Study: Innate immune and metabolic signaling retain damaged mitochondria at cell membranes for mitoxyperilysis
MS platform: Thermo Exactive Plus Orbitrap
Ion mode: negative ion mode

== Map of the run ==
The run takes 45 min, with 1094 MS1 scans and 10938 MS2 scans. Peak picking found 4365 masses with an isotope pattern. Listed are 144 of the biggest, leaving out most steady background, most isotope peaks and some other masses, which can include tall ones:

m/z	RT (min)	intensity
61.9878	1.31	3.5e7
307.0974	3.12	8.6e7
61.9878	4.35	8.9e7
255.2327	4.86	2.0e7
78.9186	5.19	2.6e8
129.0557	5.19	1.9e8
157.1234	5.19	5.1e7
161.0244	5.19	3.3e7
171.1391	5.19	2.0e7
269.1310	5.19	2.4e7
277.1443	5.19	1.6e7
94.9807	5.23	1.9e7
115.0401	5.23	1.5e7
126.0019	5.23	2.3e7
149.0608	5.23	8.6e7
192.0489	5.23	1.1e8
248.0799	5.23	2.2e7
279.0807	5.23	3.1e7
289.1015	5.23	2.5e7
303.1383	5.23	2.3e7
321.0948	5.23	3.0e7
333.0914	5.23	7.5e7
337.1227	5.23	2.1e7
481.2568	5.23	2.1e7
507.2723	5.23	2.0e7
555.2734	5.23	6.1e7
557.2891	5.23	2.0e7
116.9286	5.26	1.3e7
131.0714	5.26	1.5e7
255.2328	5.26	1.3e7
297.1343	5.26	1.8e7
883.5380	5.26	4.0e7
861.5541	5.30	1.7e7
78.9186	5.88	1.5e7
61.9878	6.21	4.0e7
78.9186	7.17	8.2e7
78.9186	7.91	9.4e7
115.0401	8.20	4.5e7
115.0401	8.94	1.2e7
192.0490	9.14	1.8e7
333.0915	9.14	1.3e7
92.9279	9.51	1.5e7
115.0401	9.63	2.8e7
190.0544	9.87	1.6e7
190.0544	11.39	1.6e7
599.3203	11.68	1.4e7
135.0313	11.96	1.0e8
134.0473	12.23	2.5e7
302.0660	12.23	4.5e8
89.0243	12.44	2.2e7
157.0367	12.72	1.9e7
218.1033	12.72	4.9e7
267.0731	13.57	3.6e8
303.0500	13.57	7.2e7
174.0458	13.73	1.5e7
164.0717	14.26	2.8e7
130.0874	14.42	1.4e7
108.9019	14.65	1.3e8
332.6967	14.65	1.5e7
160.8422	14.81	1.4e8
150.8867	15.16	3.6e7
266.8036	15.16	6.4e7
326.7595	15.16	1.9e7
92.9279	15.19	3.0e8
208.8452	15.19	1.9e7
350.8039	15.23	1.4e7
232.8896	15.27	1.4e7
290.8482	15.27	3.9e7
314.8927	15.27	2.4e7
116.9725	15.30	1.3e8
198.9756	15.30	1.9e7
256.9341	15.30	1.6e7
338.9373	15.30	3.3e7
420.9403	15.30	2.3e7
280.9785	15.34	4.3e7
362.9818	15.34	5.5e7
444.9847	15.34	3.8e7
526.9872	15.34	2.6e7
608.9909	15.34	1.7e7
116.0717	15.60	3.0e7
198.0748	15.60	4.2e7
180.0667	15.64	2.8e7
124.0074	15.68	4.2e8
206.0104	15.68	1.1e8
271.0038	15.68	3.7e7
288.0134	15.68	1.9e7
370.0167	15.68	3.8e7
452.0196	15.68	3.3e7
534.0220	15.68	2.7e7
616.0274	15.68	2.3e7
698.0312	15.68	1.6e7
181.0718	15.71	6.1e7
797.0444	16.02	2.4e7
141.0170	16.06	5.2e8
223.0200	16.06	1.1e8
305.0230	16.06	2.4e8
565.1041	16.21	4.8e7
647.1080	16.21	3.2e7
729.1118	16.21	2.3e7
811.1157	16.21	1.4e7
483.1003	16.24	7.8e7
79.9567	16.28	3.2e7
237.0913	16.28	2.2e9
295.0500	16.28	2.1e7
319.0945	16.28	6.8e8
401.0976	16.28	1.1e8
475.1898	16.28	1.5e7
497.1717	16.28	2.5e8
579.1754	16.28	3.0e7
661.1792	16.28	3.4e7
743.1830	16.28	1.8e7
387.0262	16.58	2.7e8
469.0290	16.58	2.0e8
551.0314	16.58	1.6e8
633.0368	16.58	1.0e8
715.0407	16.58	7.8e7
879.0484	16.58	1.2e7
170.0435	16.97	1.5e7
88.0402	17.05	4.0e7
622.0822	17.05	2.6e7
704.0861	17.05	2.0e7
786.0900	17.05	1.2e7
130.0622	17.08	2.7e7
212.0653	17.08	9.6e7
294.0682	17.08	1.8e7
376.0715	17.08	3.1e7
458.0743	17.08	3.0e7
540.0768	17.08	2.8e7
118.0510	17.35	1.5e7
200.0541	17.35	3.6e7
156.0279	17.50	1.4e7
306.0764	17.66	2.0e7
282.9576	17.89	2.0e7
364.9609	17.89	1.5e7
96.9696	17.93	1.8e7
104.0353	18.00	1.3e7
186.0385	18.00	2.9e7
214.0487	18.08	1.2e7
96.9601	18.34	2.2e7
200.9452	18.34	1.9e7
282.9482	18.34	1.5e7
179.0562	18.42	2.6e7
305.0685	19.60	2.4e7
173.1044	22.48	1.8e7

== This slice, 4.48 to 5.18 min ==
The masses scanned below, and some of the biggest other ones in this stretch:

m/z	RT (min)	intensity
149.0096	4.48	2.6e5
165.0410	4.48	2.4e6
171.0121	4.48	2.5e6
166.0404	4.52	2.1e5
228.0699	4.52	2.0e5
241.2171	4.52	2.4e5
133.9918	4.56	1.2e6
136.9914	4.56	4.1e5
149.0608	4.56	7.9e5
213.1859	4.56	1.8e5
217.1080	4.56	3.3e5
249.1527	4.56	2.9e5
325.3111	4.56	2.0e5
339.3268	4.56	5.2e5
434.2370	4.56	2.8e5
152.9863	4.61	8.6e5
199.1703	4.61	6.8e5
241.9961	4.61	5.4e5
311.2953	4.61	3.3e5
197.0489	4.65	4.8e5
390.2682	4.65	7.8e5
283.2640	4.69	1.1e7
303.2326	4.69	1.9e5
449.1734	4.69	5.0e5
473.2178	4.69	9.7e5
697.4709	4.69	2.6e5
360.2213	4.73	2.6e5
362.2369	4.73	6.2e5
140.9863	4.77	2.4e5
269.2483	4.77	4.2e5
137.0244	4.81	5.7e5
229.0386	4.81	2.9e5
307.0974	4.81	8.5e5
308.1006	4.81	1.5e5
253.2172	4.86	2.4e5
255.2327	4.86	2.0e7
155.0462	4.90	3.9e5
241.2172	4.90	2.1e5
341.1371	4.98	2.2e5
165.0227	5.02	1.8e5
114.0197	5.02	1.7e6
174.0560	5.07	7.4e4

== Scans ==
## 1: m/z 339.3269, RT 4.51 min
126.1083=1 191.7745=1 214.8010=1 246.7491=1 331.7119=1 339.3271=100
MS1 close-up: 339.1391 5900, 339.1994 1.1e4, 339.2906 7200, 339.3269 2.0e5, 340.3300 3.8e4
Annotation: Best ion formula, uncertain: C22H43O2-.

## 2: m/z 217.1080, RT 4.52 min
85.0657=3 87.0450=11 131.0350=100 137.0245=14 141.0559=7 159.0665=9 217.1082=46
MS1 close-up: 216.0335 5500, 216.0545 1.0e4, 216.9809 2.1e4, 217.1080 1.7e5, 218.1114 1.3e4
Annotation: Likely formula C10H18O5 ([M-H]-, ion C10H17O5-). (p = 0.97).
Annotated peaks: m/z 217.1082 precursor; m/z 159.0665 C7H11O4-; m/z 141.0559 C7H9O3-; m/z 137.0245 C7H5O3-; m/z 131.0350 C5H7O4-; m/z 87.0450 C4H7O2-

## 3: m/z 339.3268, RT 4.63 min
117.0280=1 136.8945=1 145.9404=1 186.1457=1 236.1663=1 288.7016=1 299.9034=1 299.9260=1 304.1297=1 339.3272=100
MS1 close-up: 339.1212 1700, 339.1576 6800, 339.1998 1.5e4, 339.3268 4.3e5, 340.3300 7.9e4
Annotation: Best ion formula, uncertain: C22H43O2-.

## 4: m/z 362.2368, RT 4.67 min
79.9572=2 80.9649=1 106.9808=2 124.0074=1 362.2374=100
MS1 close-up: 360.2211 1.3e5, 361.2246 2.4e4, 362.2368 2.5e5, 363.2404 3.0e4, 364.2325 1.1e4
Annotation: Likely Tau-C16:0, CCCCCCCCCCCCCCCC(=O)NCCS(=O)(=O)O or a close isomer (C18H37NO4S, [M-H]-). (p = 0.81).
Annotated peaks: m/z 362.2374 precursor; m/z 124.0074 C2H6NO3S-; m/z 106.9808 C2H3O3S-; m/z 80.9649 HO3S-

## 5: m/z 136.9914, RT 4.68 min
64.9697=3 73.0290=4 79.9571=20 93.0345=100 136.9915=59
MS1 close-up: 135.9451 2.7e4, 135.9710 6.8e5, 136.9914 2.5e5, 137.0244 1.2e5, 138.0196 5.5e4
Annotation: Best ion formula, uncertain: C3H5O4S-.

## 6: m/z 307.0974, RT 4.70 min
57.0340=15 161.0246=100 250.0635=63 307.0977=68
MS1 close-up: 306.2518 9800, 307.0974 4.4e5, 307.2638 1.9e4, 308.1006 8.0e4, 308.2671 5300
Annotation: Likely formula C19H16O4 ([M-H]-, ion C19H15O4-). (p = 1.00).
Annotated peaks: m/z 307.0977 precursor; m/z 250.0635 C16H10O3-•; m/z 161.0246 C9H5O3-; m/z 57.0340 C3H5O-

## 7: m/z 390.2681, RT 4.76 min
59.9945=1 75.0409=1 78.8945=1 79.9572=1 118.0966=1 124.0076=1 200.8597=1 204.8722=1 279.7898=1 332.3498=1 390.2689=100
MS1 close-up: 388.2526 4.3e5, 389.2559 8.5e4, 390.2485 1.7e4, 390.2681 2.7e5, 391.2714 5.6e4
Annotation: Likely Tau-C18:0, CCCCCCCCCCCCCCCCCC(=O)NCCS(=O)(=O)O or a close isomer (C20H41NO4S, [M-H]-).

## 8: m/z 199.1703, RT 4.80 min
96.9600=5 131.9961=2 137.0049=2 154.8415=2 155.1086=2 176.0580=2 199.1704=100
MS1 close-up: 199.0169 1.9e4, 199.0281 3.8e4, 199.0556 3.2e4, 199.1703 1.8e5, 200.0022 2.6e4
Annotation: Best ion formula, uncertain: C12H23O2-.

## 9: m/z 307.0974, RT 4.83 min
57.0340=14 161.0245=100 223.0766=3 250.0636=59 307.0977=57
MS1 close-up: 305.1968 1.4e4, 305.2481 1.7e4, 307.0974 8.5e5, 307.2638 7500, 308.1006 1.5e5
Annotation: Likely formula C19H16O4 ([M-H]-, ion C19H15O4-). (p = 1.00). Class: Coumarins and derivatives.
Annotated peaks: m/z 307.0977 precursor; m/z 250.0636 C16H10O3-•; m/z 161.0245 C9H5O3-; m/z 57.0340 C3H5O-

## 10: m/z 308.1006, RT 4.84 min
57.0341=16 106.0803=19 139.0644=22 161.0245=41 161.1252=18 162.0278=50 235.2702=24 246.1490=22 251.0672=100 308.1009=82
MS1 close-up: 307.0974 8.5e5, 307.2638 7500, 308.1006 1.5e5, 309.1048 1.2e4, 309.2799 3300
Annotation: Ion formula C19H15O4-; adduct and structure open. The selected precursor is its M+1 isotope peak.

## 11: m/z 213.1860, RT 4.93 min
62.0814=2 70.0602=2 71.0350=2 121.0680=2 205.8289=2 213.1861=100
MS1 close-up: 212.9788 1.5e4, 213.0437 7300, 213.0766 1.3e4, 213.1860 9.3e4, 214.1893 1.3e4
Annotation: Ion formula C13H25O2-; adduct and structure open.

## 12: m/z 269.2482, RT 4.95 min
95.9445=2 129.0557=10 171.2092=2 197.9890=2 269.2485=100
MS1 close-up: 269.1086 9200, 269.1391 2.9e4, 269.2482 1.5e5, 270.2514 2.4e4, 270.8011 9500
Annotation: Best ion formula, uncertain: C17H33O2-.

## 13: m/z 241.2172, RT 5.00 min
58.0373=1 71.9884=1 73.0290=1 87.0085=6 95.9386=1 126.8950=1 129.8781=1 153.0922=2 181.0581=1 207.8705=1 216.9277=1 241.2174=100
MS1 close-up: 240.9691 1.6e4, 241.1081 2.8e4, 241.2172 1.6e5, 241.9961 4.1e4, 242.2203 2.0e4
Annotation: Likely formula C15H30O2 ([M-H]-, ion C15H29O2-).

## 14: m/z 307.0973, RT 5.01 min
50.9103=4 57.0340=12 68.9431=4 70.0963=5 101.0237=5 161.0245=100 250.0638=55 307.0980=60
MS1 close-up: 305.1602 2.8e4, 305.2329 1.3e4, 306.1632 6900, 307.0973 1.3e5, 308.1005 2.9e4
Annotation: Likely formula C19H16O4 ([M-H]-, ion C19H15O4-). (p = 1.00).
Annotated peaks: m/z 307.0980 precursor; m/z 250.0638 C16H10O3-•; m/z 161.0245 C9H5O3-; m/z 101.0237 C4H5O3-; m/z 57.0340 C3H5O-

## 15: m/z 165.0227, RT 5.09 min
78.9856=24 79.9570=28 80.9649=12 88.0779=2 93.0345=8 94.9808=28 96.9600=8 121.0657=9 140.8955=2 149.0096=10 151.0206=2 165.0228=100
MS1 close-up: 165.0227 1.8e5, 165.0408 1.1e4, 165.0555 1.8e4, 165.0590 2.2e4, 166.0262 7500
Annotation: Likely formula C5H10O4S ([M-H]-, ion C5H9O4S-). (p = 0.88).
Annotated peaks: m/z 165.0228 precursor; m/z 96.9600 HO4S-; m/z 94.9808 CH3O3S-; m/z 80.9649 HO3S-; m/z 78.9856 CH3O2S-
Candidates for C5H10O4S [M-H]-, with the chance of each: C=CCC(O)CS(=O)(=O)O (in silico): 0.09; 4-oxopentane-1-sulfonic acid, CC(=O)CCCS(=O)(=O)O: 0.09; C=C(C)C(O)CS(=O)(=O)O (in silico): 0.04; not listed: 0.78

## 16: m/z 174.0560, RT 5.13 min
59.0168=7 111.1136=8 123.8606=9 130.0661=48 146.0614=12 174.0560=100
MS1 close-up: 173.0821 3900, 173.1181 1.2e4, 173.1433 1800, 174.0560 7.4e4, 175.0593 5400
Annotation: Likely formula C10H9NO2 ([M-H]-, ion C10H8NO2-). (p = 0.98).
Annotated peaks: m/z 174.0560 precursor; m/z 146.0614 C9H8NO-; m/z 130.0661 C9H8N-
Candidates for C10H9NO2 [M-H]-, with the chance of each: 7-hydroxy-4-methyl-1H-quinolin-2-one, Cc1cc(=O)[nH]c2cc(O)ccc12: 0.33; Indole-3-acetic acid, O=C(O)Cc1c[nH]c2ccccc12: 0.06; 4-Hydroxy-1-methyl-2-quinolone, Cn1c(=O)cc(O)c2ccccc21: 0.06; not listed: 0.55

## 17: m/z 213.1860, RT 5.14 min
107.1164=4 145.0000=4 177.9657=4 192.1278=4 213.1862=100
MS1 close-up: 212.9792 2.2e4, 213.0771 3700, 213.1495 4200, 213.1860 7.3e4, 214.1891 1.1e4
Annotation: Best ion formula, uncertain: C13H25O2-.

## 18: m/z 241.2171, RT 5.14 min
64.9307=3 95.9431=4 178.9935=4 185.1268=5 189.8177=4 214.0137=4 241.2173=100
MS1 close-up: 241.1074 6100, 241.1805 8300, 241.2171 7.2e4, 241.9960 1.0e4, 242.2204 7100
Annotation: Best ion formula, uncertain: C15H29O2-.

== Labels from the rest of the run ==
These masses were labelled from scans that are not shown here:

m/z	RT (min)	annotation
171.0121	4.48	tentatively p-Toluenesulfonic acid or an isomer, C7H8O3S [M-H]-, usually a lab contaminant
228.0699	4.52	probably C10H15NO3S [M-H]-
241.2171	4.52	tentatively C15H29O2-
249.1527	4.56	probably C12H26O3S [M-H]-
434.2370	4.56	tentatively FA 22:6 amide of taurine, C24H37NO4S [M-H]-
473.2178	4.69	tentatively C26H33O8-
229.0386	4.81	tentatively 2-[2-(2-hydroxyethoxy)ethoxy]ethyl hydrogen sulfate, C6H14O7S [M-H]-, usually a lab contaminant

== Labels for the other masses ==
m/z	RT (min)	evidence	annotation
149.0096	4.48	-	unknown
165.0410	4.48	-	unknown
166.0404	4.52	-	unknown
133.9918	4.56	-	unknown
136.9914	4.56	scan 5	tentatively C3H5O4S-
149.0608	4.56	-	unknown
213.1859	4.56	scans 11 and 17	probably C13H25O2-
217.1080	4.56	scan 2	probably C10H18O5 [M-H]-
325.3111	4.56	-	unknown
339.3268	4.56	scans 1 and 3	tentatively C22H43O2-
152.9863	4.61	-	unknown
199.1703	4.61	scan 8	tentatively C12H23O2-
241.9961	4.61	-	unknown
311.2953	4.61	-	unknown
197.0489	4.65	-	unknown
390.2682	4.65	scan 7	likely Tau-C18:0 or an isomer, C20H41NO4S [M-H]-
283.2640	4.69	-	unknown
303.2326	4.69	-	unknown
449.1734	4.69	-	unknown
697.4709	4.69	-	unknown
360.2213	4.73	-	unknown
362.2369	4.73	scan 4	likely Tau-C16:0 or an isomer, C18H37NO4S [M-H]-
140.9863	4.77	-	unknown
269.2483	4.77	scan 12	tentatively C17H33O2-
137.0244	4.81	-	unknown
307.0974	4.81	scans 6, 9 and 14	probably C19H16O4 [M-H]-
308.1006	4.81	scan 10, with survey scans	probably an isotope peak of 307.0974
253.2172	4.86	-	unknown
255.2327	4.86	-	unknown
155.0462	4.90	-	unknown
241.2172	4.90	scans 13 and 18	probably C15H30O2 [M-H]-
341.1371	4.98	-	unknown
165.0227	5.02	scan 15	probably C5H10O4S [M-H]-
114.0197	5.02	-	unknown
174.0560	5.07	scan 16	probably C10H9NO2 [M-H]-